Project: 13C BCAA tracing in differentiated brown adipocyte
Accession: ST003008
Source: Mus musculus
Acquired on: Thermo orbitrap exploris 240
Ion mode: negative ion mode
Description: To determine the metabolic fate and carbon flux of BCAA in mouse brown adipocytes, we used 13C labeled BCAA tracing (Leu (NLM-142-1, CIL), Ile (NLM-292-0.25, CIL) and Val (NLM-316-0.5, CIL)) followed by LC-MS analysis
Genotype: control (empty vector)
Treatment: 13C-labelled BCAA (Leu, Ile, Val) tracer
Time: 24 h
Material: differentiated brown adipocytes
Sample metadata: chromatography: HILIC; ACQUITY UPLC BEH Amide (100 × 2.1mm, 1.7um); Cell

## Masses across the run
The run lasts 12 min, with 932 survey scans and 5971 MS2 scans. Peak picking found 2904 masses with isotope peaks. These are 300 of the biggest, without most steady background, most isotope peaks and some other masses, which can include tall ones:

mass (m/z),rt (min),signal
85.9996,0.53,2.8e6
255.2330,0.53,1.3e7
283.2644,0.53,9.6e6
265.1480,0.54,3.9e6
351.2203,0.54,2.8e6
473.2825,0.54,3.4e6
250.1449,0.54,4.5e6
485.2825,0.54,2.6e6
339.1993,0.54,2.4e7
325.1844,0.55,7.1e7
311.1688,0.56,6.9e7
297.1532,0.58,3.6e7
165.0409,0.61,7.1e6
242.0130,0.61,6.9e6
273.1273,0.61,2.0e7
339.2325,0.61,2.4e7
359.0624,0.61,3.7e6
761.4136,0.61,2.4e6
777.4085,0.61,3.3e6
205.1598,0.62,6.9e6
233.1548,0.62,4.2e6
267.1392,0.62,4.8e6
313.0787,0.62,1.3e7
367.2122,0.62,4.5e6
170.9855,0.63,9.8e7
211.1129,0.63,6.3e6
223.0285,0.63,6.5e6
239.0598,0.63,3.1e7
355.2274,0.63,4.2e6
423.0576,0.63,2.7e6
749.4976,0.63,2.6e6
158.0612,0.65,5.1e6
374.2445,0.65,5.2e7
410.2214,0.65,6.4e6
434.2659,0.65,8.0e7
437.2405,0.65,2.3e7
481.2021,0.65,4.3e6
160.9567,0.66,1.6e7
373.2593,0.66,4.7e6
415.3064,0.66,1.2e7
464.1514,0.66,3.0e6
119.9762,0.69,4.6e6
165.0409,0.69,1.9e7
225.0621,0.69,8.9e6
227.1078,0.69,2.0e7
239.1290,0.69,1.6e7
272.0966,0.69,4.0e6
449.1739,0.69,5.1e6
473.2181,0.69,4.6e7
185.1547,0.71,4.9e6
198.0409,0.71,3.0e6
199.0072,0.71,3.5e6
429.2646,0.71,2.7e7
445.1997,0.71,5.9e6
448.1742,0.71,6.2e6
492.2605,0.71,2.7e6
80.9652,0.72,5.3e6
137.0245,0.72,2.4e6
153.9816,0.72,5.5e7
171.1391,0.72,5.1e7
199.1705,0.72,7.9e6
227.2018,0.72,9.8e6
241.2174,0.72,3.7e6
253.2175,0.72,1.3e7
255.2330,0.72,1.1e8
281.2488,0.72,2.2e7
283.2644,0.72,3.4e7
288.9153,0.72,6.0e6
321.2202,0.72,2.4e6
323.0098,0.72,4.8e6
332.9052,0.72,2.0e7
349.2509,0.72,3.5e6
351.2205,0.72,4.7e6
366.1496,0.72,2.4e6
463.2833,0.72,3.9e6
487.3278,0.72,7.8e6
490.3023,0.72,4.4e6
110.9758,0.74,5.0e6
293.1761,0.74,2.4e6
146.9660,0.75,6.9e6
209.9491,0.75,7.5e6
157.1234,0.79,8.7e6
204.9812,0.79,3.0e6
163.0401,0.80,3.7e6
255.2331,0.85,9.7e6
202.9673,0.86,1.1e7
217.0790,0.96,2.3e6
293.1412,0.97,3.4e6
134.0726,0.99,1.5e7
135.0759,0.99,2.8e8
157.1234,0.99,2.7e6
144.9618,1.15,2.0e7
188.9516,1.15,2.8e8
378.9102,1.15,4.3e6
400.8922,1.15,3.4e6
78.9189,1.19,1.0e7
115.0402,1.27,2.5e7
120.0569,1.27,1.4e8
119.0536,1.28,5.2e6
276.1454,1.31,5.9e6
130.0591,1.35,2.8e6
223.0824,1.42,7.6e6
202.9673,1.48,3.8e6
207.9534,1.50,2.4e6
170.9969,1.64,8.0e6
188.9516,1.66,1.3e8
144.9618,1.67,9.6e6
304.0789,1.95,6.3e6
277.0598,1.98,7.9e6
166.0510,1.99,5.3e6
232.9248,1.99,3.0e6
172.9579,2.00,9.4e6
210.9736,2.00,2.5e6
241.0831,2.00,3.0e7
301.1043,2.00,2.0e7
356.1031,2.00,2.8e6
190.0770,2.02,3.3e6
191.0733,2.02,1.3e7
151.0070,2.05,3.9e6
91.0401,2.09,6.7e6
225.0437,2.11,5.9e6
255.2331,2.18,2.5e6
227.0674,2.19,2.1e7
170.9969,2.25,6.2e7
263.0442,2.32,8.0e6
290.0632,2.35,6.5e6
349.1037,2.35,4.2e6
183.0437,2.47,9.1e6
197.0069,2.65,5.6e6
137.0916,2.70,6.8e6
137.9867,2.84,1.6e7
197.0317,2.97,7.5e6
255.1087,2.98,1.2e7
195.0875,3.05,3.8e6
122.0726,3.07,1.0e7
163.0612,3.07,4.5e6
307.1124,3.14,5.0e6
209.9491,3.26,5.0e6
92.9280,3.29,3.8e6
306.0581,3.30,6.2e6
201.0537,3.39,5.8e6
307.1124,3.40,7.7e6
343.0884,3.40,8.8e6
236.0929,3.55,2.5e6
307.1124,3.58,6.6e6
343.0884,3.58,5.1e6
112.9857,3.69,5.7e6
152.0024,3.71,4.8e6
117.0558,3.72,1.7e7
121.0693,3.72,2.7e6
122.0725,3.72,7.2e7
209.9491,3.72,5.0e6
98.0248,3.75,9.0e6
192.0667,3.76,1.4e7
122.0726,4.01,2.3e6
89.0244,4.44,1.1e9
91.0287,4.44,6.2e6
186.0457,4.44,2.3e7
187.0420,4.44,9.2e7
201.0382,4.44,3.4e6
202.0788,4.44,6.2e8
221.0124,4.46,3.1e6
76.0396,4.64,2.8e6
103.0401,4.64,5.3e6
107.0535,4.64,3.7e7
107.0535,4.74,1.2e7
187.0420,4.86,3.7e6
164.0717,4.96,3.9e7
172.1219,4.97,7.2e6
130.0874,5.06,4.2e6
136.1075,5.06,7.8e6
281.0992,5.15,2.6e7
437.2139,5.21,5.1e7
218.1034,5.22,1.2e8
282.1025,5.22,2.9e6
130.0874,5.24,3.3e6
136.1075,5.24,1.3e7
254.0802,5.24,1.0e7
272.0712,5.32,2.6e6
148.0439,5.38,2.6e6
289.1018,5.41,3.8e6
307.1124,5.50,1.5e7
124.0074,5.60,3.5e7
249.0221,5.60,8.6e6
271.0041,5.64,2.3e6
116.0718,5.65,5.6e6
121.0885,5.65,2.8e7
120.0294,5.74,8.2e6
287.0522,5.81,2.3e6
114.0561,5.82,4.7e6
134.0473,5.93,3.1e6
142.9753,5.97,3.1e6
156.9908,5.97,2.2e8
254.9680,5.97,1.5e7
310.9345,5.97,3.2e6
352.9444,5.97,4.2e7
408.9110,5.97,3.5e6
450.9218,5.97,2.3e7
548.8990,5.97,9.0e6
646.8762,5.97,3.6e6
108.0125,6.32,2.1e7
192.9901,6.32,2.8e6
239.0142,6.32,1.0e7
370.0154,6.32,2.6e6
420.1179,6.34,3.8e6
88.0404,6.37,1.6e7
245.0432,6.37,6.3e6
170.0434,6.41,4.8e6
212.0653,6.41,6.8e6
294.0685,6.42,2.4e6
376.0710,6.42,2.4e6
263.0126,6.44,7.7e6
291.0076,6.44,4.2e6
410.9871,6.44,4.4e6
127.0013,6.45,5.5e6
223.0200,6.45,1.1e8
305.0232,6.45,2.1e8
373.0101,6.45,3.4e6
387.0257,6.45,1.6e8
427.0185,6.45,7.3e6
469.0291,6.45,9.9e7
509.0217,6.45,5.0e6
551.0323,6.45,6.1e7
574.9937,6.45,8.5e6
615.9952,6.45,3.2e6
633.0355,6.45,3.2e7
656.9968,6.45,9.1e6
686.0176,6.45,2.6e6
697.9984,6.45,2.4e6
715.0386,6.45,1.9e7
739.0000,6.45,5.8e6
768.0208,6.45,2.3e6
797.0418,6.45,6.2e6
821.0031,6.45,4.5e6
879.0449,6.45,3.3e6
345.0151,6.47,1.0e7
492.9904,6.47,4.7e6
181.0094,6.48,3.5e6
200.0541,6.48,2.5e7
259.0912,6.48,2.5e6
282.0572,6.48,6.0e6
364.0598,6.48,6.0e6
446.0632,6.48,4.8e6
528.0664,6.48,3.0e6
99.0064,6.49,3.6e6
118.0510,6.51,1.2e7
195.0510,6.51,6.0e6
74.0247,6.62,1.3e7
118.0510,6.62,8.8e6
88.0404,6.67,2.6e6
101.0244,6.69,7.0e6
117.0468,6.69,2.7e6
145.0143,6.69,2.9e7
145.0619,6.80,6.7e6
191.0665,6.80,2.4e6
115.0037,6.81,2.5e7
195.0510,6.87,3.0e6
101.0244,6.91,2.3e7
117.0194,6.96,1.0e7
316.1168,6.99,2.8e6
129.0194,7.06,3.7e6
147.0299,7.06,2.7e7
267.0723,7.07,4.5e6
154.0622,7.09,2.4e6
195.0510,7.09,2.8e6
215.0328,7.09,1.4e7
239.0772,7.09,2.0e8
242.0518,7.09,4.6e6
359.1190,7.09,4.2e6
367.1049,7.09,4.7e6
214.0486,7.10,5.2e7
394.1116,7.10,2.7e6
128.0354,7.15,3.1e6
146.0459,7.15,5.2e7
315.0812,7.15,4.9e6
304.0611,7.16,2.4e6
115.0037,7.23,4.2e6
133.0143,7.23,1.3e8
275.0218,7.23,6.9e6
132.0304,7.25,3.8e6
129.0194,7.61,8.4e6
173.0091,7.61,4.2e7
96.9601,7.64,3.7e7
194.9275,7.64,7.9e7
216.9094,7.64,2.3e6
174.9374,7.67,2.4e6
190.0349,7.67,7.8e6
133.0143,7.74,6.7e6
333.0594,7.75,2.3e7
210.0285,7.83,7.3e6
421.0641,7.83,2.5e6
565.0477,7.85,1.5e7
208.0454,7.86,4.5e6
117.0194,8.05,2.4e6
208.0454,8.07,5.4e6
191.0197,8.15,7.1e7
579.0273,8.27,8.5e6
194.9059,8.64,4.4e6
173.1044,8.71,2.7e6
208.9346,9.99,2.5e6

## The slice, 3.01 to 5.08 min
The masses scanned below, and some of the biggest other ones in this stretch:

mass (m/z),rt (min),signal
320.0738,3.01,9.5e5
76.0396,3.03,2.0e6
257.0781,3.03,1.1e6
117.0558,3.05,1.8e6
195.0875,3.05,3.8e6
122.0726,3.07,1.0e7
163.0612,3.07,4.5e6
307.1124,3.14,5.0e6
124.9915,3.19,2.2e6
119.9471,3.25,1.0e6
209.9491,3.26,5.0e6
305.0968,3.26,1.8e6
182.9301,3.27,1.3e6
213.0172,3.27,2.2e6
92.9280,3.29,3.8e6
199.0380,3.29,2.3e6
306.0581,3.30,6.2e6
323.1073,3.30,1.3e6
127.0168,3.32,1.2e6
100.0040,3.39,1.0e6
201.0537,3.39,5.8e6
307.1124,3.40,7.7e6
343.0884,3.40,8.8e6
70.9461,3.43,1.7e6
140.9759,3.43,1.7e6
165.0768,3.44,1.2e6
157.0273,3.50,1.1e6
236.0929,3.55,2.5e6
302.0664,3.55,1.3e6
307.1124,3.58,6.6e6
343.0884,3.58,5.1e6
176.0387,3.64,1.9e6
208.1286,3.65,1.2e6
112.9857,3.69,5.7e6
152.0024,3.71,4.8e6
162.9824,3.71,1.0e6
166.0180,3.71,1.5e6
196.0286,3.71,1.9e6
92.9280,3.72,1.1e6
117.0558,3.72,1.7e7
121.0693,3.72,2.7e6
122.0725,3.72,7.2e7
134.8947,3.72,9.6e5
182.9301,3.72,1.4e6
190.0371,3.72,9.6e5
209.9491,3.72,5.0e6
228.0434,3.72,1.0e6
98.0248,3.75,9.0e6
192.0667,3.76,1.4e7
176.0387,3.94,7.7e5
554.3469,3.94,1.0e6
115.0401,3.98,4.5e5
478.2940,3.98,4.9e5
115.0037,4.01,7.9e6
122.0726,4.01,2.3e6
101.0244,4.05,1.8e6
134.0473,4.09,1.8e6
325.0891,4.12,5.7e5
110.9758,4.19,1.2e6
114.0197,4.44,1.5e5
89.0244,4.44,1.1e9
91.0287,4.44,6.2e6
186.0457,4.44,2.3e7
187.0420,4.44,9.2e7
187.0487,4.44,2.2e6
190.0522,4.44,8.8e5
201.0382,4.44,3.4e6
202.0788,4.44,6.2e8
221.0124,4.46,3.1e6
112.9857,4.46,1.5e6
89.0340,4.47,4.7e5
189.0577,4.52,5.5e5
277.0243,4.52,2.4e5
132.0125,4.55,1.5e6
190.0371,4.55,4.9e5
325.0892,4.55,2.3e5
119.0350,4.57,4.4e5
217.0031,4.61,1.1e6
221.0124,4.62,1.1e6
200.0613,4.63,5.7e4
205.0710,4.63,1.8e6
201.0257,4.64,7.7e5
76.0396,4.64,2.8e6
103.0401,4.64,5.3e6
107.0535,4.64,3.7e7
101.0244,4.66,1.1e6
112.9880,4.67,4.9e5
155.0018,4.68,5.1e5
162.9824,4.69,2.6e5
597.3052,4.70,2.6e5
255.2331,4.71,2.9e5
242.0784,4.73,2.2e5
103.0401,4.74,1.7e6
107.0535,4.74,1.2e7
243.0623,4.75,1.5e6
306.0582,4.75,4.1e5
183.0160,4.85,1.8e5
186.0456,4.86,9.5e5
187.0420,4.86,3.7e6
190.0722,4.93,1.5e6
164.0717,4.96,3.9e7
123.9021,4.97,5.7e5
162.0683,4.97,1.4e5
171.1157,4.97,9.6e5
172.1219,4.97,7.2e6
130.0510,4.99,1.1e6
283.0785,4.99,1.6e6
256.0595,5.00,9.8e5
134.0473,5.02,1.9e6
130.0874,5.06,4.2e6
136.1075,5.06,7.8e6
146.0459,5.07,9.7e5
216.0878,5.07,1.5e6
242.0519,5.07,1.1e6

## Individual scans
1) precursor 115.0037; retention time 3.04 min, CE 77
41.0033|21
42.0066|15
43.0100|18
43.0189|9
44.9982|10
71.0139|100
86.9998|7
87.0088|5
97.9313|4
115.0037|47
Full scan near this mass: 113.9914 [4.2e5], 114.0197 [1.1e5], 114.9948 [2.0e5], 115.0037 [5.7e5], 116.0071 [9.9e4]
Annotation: Mass differences fit CO2 to 71.0139, C2H2O3 to 41.0033. Small ions: 87.0088 C3H3O3-, 71.0139 C3H3O2-, 43.0189 C2H3O-, 41.0033 C2HO-. No formula scored well. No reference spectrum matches.

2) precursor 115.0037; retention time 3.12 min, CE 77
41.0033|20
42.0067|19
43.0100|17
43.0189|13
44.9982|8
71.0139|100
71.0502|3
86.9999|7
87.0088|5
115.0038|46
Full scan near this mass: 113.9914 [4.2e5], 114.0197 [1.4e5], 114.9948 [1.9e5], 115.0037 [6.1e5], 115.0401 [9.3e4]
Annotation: [M-H]- of C4H4O4; best candidate, uncertain: Fumaric acid, O=C(O)C=CC(=O)O. Estimated probability 0.64.
Candidates for C4H4O4 [M-H]-, with the chance of each: Fumaric acid, O=C(O)C=CC(=O)O 64%; 2-formyl-3-hydroxyprop-2-enoic acid, O=CC(=CO)C(=O)O 3%; O=CC=C(O)C(=O)O (in silico) 3%; other 30%
Annotated peaks: 115.0038: precursor; 87.0088: C3H3O3- loss of CO; 71.0139: C3H3O2- loss of CO2; 44.9982: CHO2- loss of C3H2O2; 43.0189: C2H3O- loss of C2O3; 41.0033: C2HO- loss of C2H2O3

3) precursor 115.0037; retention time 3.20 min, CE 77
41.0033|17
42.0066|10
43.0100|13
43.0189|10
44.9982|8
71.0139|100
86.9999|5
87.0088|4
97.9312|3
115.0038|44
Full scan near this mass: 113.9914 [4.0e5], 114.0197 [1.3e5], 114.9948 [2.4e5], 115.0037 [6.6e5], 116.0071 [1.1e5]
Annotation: Mass differences fit CO2 to 71.0139, C2H2O3 to 41.0033. Small ions: 71.0139 C3H3O2-, 43.0189 C2H3O-, 41.0033 C2HO-. No formula scored well. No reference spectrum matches.

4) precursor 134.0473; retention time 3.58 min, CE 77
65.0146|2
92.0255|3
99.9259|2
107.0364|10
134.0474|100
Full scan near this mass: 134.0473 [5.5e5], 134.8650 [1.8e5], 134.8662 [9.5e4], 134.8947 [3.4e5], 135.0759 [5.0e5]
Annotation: Likely Adenine, Nc1nc[nH]c2ncnc1-2 (C5H5N5, [M-H]-). Estimated probability 0.75.
Candidates for C5H5N5 [M-H]-, with the chance of each: Adenine, Nc1nc[nH]c2ncnc1-2 75%; other 25%
Annotated peaks: 134.0474: precursor; 107.0364: C4H3N4- loss of HCN; 92.0255: C4H2N3- loss of CH2N2; 65.0146: C3HN2- loss of C2H3N3

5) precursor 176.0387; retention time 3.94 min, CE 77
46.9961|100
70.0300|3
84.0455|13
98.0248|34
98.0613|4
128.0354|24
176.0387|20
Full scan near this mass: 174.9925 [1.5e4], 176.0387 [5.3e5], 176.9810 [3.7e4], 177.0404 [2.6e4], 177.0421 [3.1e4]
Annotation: Level 2: N-formyl-l-methionine | C6H11NO3S | [M-H]- | CSCCC(N=CO)C(=O)O.
Annotated peaks: 176.0387: precursor; 128.0354: C5H6NO3- loss of CH4S; 98.0248: C4H4NO2- loss of C2H6OS; 84.0455: C4H6NO- loss of C2H4O2S; 70.0300: C3H4NO-; 46.9961: CH3S-

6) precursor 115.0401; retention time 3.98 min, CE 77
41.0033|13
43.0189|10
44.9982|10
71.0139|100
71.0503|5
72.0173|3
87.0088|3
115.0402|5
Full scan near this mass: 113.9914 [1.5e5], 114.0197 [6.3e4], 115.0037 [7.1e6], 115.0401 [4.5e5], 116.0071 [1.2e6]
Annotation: Composition C5H7O3-; not identified further. Estimated probability 1.00.
Annotated peaks: 115.0402: precursor; 71.0503: C4H7O- loss of CO2; 71.0139: C3H3O2- loss of C2H4O; 44.9982: CHO2- loss of C4H6O; 43.0189: C2H3O- loss of C3H4O2; 41.0033: C2HO- loss of C3H6O2

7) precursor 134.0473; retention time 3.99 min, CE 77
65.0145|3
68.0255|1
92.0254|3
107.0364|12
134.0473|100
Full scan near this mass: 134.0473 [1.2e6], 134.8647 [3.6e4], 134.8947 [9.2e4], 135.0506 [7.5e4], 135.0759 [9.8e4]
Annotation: Best structure, with high confidence: Adenine, Nc1nc[nH]c2ncnc1-2 (C5H5N5, [M-H]-). Estimated probability 0.95.
Candidates for C5H5N5 [M-H]-, with the chance of each: Adenine, Nc1nc[nH]c2ncnc1-2 95%; other 5%
Annotated peaks: 134.0473: precursor; 107.0364: C4H3N4- loss of HCN; 92.0254: C4H2N3- loss of CH2N2; 65.0145: C3HN2- loss of C2H3N3

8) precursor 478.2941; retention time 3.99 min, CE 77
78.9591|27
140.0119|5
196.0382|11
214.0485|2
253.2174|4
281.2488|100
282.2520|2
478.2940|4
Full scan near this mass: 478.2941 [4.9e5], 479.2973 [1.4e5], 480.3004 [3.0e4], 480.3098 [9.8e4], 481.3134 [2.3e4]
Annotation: lysophosphatidylethanolamine; LPE 18:1; C23H46NO7P; [M-H]-.
Annotated peaks: 478.2940: precursor; 281.2488: C18H33O2-; 196.0382: C5H11NO5P-; 140.0119: C2H7NO4P-; 78.9591: O3P-

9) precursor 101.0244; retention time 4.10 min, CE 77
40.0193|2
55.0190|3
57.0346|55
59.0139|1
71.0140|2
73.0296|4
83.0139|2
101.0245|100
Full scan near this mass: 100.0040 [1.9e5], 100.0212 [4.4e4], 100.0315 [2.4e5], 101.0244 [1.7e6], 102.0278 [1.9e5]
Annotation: Composition C4H5O3-; not identified further. Estimated probability 1.00.
Annotated peaks: 101.0245: precursor; 83.0139: C4H3O2- loss of H2O; 73.0296: C3H5O2- loss of CO; 57.0346: C3H5O- loss of CO2; 55.0190: C3H3O- loss of CH2O2

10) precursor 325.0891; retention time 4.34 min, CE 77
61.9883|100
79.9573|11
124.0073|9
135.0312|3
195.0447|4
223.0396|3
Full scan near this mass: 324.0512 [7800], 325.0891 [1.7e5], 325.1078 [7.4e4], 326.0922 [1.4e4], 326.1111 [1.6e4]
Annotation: Formula candidates: C10H17N2O10-, score 0.36. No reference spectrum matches.

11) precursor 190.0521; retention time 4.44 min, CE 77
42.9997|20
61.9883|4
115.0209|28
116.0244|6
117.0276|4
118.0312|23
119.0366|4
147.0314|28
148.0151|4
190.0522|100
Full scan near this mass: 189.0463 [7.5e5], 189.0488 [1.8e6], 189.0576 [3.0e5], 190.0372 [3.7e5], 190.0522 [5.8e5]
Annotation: Mass differences fit C2H5NO2 to 115.0209. No formula scored well. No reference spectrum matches.

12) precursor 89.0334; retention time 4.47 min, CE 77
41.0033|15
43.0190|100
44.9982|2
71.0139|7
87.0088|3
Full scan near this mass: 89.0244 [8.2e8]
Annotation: No formula scored well. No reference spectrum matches. The spectrum may be mixed.

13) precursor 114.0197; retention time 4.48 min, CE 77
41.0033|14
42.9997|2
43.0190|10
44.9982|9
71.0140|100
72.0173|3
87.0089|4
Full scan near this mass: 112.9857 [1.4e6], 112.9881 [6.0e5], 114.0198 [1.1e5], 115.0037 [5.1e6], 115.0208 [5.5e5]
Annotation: Mass differences fit HNCO to 71.0140. Small ions: 71.0140 C3H3O2-, 43.0190 C2H3O-, 41.0033 C2HO-. No formula scored well. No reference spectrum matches. The spectrum may be mixed.

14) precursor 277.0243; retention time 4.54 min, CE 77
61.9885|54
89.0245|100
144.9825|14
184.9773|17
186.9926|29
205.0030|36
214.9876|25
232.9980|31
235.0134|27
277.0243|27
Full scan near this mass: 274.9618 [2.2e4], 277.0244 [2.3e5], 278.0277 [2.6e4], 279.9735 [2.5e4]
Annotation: Mass differences fit C2H2O to 235.0134, C5H8O4 to 144.9825. Small ions: 89.0245 C3H5O3-. No formula scored well. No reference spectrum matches.

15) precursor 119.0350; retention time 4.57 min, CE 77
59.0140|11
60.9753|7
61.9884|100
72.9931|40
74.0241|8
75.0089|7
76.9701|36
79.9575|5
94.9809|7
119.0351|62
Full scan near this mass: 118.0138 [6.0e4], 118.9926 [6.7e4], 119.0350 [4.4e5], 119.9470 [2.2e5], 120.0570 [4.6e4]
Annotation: Composition C4H7O4-; not identified further.

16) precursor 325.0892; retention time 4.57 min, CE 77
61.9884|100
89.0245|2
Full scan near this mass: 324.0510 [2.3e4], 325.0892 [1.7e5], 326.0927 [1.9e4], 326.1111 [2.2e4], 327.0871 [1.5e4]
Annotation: Formula candidates: C10H17N2O10-, score 0.69. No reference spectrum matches.

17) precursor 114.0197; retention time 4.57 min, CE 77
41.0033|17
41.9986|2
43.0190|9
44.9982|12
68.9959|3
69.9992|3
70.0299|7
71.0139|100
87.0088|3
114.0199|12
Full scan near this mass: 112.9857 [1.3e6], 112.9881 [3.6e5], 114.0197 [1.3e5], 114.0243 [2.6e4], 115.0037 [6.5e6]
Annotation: Mass differences fit HNCO to 71.0139. Small ions: 71.0139 C3H3O2-, 70.0299 C3H4NO-, 43.0190 C2H3O-, 41.0033 C2HO-. No formula scored well. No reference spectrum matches. The spectrum may be mixed.

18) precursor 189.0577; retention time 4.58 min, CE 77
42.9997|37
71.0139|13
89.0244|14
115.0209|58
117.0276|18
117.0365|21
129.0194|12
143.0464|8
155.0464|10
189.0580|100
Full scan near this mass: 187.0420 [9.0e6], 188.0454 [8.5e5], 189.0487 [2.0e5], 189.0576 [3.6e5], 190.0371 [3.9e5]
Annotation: Mass differences fit C6H10O4 to 42.9997. Small ions: 89.0244 C3H5O3-, 71.0139 C3H3O2-. No formula scored well. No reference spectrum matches. The spectrum may be mixed.

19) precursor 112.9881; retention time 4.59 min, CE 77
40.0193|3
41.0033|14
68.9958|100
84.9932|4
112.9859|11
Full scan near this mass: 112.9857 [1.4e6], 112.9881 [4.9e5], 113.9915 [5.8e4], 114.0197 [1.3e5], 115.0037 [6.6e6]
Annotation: Ion C4HO4-, likely [M-H]- of C4H2O4; structure open.

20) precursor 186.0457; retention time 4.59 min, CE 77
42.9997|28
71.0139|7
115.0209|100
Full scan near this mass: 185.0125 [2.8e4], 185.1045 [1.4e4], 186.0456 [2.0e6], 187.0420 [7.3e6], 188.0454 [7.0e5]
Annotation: No formula scored well. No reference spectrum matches.

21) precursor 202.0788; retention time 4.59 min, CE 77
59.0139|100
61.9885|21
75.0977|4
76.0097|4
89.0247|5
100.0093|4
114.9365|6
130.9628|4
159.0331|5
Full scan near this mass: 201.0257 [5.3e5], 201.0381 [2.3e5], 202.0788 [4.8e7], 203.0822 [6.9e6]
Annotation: No formula scored well. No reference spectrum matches.

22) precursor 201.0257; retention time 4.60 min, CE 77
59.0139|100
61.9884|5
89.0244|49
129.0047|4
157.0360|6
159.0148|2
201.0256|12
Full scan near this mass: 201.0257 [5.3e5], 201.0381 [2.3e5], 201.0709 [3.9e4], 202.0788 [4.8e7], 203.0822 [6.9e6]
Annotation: Formula candidates: C5H13O4S2-, score 0.35. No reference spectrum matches.

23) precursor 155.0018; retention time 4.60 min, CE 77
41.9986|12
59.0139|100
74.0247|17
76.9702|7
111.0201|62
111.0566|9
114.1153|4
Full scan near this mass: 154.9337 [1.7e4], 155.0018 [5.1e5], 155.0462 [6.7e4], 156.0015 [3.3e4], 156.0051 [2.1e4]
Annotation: Tentative composition C3H7O5S-. A better scan would help confirm this. Estimated probability 0.82.
Annotated peaks: 76.9702: CHO2S- loss of C2H6O3; 59.0139: C2H3O2- loss of CH4O3S

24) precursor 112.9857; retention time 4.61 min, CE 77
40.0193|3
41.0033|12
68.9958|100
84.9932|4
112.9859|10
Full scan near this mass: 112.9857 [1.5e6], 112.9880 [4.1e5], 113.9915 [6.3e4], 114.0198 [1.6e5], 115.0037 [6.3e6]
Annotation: Likely Trifluoroacetic acid, O=C(O)C(F)(F)F (C2HF3O2, [M-H]-). Estimated probability 0.81. Class: Carboxylic acids and derivatives.
Candidates for C2HF3O2 [M-H]-, with the chance of each: Trifluoroacetic acid, O=C(O)C(F)(F)F 81%; other 19%
Annotated peaks: 112.9859: precursor; 68.9958: CF3- loss of CO2

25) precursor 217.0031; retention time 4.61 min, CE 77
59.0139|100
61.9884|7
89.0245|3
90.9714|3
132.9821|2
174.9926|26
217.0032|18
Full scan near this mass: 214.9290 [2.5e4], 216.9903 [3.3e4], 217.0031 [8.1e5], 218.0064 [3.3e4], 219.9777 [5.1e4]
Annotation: Mass differences fit C2H2O to 174.9926. Small ions: 59.0139 C2H3O2-. Formula candidates: C4H11O6P2-, score 0.28. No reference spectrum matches.

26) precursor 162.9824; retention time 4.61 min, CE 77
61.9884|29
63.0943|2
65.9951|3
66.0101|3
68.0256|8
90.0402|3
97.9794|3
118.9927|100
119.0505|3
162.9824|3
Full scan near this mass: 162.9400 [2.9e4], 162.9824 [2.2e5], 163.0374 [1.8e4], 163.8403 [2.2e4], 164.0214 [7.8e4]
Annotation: Tentative composition C3F5O2-. Estimated probability 0.87.
Annotated peaks: 162.9824: precursor; 118.9927: C2F5- loss of CO2

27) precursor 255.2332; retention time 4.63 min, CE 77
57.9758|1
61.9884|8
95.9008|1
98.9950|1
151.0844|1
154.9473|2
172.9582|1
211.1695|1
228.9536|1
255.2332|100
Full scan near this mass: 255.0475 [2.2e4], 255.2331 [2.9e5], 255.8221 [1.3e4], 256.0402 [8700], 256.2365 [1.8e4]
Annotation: Composition C16H31O2-; not identified further. A better scan would help confirm this.

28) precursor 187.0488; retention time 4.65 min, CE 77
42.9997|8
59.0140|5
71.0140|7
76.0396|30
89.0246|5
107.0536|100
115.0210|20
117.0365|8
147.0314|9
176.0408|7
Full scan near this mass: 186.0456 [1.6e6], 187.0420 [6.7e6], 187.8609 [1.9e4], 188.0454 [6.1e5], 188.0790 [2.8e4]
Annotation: Small ions: 71.0140 C3H3O2-, 59.0140 C2H3O2-. No formula scored well. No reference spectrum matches. The spectrum may be mixed.

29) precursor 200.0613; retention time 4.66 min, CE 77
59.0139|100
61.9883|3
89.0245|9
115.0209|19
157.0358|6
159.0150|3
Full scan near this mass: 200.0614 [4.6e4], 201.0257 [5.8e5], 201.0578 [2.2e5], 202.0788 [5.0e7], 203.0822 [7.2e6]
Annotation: No formula scored well. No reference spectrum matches.

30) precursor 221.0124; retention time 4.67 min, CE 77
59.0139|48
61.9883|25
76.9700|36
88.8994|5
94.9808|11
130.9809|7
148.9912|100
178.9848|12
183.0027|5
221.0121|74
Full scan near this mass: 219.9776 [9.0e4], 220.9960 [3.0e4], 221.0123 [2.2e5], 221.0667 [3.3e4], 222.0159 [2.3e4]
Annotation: Formula candidates: C7H9O6S-, score 0.85. If C7H9O6S-: assigned product ions: 148.9912 C4H5O4S-, 130.9809 C4H3O3S-, 94.9808 CH3O3S-, 76.9700 CHO2S-, 59.0139 C2H3O2-. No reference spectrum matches.

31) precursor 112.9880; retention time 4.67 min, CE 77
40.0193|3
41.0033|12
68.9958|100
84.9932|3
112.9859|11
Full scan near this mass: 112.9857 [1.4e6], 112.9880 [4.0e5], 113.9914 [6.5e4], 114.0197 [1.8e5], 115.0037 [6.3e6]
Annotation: Ion C4HO4-, likely [M-H]- of C4H2O4; structure open.

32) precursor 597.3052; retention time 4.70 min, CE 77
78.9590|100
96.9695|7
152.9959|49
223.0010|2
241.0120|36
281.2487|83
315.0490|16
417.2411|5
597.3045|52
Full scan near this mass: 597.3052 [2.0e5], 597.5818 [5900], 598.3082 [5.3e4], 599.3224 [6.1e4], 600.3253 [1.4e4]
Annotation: lysophosphatidylinositol; LPI 18:1; C27H51O12P; [M-H]-.
Annotated peaks: 597.3045: precursor; 417.2411: C21H38O6P-; 315.0490: C9H16O10P-; 281.2487: C18H33O2-; 241.0120: C6H10O8P-; 152.9959: C3H6O5P-; 96.9695: H2O4P-; 78.9590: O3P-

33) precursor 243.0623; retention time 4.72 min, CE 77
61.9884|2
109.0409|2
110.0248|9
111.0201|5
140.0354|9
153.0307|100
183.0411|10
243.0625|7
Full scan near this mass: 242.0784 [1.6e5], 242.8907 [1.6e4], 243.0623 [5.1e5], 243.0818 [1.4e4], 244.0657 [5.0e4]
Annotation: C9H12N2O6, seen as [M-H]-. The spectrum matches Pseudouridine, OCC1OC(c2cnc(O)nc2O)C(O)C1O (MSI level 2).
Annotated peaks: 243.0625: precursor; 183.0411: C7H7N2O4- loss of C2H4O2; 153.0307: C6H5N2O3- loss of C3H6O3; 140.0354: C6H6NO3-; 111.0201: C4H3N2O2- from *c1cnc(O)nc1O; 110.0248: C5H4NO2-

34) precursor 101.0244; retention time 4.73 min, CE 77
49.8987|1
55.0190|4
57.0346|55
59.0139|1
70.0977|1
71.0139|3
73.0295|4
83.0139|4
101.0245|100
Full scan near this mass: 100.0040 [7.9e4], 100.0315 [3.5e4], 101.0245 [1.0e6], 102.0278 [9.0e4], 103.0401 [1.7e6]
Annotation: Composition C4H5O3-; not identified further. Possibly formed in the source. Estimated probability 1.00.
Annotated peaks: 101.0245: precursor; 83.0139: C4H3O2- loss of H2O; 73.0295: C3H5O2- loss of CO; 71.0139: C3H3O2- loss of CH2O; 57.0346: C3H5O- loss of CO2; 55.0190: C3H3O- loss of CH2O2

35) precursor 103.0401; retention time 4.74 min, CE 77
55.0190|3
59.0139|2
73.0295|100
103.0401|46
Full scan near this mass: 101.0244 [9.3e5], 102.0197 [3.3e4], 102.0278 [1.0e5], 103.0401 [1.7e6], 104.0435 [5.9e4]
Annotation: Composition C4H7O3-; not identified further. Estimated probability 1.00.
Annotated peaks: 103.0401: precursor; 73.0295: C3H5O2- loss of CH2O

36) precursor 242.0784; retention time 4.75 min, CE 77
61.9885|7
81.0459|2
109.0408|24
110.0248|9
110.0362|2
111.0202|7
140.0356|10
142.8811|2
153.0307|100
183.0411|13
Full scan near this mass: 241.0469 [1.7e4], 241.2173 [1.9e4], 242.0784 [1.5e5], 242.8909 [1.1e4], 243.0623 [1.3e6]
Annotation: [M-H]- of C9H13N3O5; best candidate, uncertain: NCC1OC(c2c[nH]c(=O)[nH]c2=O)C(O)C1O. Estimated probability 0.60.
Candidates for C9H13N3O5 [M-H]-, with the chance of each: NCC1OC(c2c[nH]c(=O)[nH]c2=O)C(O)C1O 60%; O=c1[nH]cc(C2NC(CO)C(O)C2O)c(=O)[nH]1 8%; CC(=O)NCC(O)C(O)c1cc(=O)[nH][nH]c1=O 3%; other 29%
Annotated peaks: 183.0411: C7H7N2O4- loss of C2H5NO; 153.0307: C6H5N2O3- loss of C3H7NO2; 140.0356: C6H6NO3-; 111.0202: C4H3N2O2-; 110.0248: C5H4NO2-; 109.0408: C5H5N2O-

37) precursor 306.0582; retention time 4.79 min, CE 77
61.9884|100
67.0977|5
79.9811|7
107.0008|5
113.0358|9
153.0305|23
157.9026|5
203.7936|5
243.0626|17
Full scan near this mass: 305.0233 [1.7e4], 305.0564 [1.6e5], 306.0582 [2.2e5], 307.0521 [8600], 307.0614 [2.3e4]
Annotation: Elutes with scan 33, and together they fit one molecule, C9H12N2O6, as [M-H]- there and [M+NO3]- here. Going by this scan only: Formula candidates: C9H12N3O9-, score 0.86. If C9H12N3O9-: fragments: 153.0305 C6H5N2O3-, 113.0358 C4H5N2O2-. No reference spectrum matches.

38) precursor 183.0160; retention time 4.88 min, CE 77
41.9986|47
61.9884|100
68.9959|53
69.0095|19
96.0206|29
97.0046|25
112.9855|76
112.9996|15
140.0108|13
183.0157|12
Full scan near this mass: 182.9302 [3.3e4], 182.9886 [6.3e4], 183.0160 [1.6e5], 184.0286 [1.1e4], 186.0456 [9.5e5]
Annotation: Composition C5H3N4O4-; not identified further. Estimated probability 0.98.
Annotated peaks: 183.0157: precursor; 140.0108: C4H2N3O3- loss of HNCO; 112.9996: C3HN2O3- loss of C2H2N2O; 97.0046: C3HN2O2- loss of C2H2N2O2; 96.0206: C3H2N3O- loss of C2HNO3; 69.0095: C2HN2O-; 41.9986: CNO-

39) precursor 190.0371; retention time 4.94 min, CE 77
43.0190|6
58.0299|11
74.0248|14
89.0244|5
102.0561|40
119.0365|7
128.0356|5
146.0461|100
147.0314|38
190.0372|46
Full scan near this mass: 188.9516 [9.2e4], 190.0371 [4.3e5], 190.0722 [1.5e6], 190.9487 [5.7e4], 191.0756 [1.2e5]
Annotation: Ion C7H4N5O2-, likely [M-H]- of C7H5N5O2; structure open. The spectrum may be mixed.

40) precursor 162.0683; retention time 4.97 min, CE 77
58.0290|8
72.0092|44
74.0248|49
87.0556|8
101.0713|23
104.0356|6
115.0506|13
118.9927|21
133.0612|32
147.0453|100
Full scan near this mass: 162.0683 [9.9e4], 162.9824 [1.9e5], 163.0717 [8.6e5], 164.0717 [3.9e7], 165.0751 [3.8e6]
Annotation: No formula scored well. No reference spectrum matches.

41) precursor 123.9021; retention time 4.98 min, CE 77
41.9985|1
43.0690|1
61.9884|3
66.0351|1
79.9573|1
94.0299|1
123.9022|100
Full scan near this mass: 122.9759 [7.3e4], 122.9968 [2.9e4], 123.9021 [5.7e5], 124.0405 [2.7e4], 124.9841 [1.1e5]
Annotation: No formula scored well. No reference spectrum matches.

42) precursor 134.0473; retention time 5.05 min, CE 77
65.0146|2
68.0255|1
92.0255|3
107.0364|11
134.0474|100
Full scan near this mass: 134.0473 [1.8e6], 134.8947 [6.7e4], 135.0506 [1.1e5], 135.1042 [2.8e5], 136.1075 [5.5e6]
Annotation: Best structure, with high confidence: Adenine, Nc1nc[nH]c2ncnc1-2 (C5H5N5, [M-H]-). Estimated probability 0.95.
Candidates for C5H5N5 [M-H]-, with the chance of each: Adenine, Nc1nc[nH]c2ncnc1-2 95%; other 5%
Annotated peaks: 134.0474: precursor; 107.0364: C4H3N4- loss of HCN; 92.0255: C4H2N3- loss of CH2N2; 65.0146: C3HN2- loss of C2H3N3

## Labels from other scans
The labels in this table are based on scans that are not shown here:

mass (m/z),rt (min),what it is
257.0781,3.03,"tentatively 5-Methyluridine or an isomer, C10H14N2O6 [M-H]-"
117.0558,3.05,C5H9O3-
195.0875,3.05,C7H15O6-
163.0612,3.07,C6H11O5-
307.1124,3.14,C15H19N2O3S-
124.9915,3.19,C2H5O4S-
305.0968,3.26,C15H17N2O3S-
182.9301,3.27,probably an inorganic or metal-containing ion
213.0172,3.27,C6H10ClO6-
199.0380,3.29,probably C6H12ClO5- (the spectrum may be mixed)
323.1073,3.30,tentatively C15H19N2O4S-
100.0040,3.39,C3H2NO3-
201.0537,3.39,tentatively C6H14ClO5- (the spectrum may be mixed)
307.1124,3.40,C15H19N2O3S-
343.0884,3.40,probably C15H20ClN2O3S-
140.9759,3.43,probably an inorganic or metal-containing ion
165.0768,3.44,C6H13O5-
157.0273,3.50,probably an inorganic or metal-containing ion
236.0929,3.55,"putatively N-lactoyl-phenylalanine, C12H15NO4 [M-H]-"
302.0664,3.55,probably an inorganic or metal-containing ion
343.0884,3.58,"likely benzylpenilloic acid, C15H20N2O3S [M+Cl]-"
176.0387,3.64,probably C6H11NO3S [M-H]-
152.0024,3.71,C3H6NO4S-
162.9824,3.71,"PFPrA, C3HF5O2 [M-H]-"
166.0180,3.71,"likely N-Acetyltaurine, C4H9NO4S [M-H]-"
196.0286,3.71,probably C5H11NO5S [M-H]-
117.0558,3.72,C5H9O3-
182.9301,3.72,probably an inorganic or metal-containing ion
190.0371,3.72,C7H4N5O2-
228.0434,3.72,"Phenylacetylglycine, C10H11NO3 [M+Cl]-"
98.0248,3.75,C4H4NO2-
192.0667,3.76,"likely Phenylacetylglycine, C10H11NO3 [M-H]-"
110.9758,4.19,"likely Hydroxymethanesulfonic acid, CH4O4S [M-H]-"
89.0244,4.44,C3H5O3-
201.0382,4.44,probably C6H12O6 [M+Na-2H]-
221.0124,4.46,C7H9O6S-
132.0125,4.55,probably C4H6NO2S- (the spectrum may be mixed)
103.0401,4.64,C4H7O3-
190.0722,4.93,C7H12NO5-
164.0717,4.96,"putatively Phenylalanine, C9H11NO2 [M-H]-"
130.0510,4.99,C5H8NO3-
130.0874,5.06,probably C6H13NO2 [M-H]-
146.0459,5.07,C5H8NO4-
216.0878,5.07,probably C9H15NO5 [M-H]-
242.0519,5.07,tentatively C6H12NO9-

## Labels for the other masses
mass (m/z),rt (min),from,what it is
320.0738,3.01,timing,probably [M+NO3]- of the molecule that gives 257.0781 (tentatively 5-Methyluridine or an isomer)
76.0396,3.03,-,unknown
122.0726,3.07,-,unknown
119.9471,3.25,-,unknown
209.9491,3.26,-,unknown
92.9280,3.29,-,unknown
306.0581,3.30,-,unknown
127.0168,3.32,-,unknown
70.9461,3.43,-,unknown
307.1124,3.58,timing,probably [M-H]- of the molecule that gives 343.0884 (likely benzylpenilloic acid)
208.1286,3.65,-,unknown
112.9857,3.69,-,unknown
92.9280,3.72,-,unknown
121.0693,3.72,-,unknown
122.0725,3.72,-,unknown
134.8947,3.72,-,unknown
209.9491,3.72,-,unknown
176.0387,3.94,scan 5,"putatively N-formyl-l-methionine, C6H11NO3S [M-H]-"
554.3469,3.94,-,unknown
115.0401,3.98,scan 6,C5H7O3-
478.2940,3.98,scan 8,"LPE 18:1, C23H46NO7P [M-H]-"
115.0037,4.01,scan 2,"tentatively Fumaric acid, C4H4O4 [M-H]-"
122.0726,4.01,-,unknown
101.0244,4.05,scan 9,C4H5O3-
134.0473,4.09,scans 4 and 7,"likely Adenine, C5H5N5 [M-H]-"
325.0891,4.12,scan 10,unknown
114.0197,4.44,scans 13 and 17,unknown
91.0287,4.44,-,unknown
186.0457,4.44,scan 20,unknown
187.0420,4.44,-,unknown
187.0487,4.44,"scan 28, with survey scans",probably an isotope peak of 186.0457
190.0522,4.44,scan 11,unknown
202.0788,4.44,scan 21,unknown
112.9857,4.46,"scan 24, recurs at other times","likely Trifluoroacetic acid, C2HF3O2 [M-H]-, usually a lab contaminant (perhaps background, or a peak's tail)"
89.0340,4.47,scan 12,unknown
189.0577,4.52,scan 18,unknown
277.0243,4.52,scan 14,unknown
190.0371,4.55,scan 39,probably C7H5N5O2 [M-H]- (the spectrum may be mixed)
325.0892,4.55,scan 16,unknown
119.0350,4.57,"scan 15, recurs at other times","probably C4H7O4- (perhaps background, or a peak's tail)"
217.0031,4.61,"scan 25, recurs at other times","unknown (perhaps background, or a peak's tail)"
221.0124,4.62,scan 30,unknown
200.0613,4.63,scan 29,unknown
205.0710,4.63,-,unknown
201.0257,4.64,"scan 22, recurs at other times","unknown (perhaps background, or a peak's tail)"
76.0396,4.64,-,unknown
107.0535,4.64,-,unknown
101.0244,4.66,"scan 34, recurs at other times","C4H5O3- (perhaps background, or a peak's tail)"
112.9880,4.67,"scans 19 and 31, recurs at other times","probably C4H2O4 [M-H]- (perhaps background, or a peak's tail)"
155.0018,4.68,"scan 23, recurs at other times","tentatively C3H7O5S- (perhaps background, or a peak's tail)"
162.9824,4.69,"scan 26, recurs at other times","tentatively C3F5O2- (perhaps background, or a peak's tail)"
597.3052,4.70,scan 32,"LPI 18:1, C27H51O12P [M-H]-"
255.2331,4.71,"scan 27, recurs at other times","probably C16H31O2- (perhaps background, or a peak's tail)"
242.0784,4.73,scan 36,"tentatively NCC1OC(c2c[nH]c(=O)[nH]c2=O)C(O)C1O, C9H13N3O5 [M-H]-"
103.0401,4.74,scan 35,C4H7O3-
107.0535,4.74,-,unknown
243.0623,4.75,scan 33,"putatively Pseudouridine, C9H12N2O6 [M-H]-"
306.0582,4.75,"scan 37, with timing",probably [M+NO3]- of the molecule that gives 243.0623 (putatively Pseudouridine)
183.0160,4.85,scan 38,C5H3N4O4-
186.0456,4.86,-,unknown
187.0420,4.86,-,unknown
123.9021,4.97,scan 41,unknown
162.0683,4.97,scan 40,unknown
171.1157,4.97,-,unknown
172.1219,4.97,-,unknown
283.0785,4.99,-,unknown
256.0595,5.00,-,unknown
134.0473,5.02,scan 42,"Adenine, C5H5N5 [M-H]-"
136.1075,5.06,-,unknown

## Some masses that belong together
- At 3.03 min, 2 masses probably come from one molecule, tentatively 5-Methyluridine or an isomer (C10H14N2O6): 257.0781 [M-H]- and 320.0738 [M+NO3]-.
- At 3.58 min, 2 masses probably come from one molecule, likely benzylpenilloic acid (C15H20N2O3S): 343.0884 [M+Cl]- and 307.1124 [M-H]-.
- At 4.75 min, 2 masses probably come from one molecule, putatively Pseudouridine (C9H12N2O6): 243.0623 [M-H]- and 306.0582 [M+NO3]-.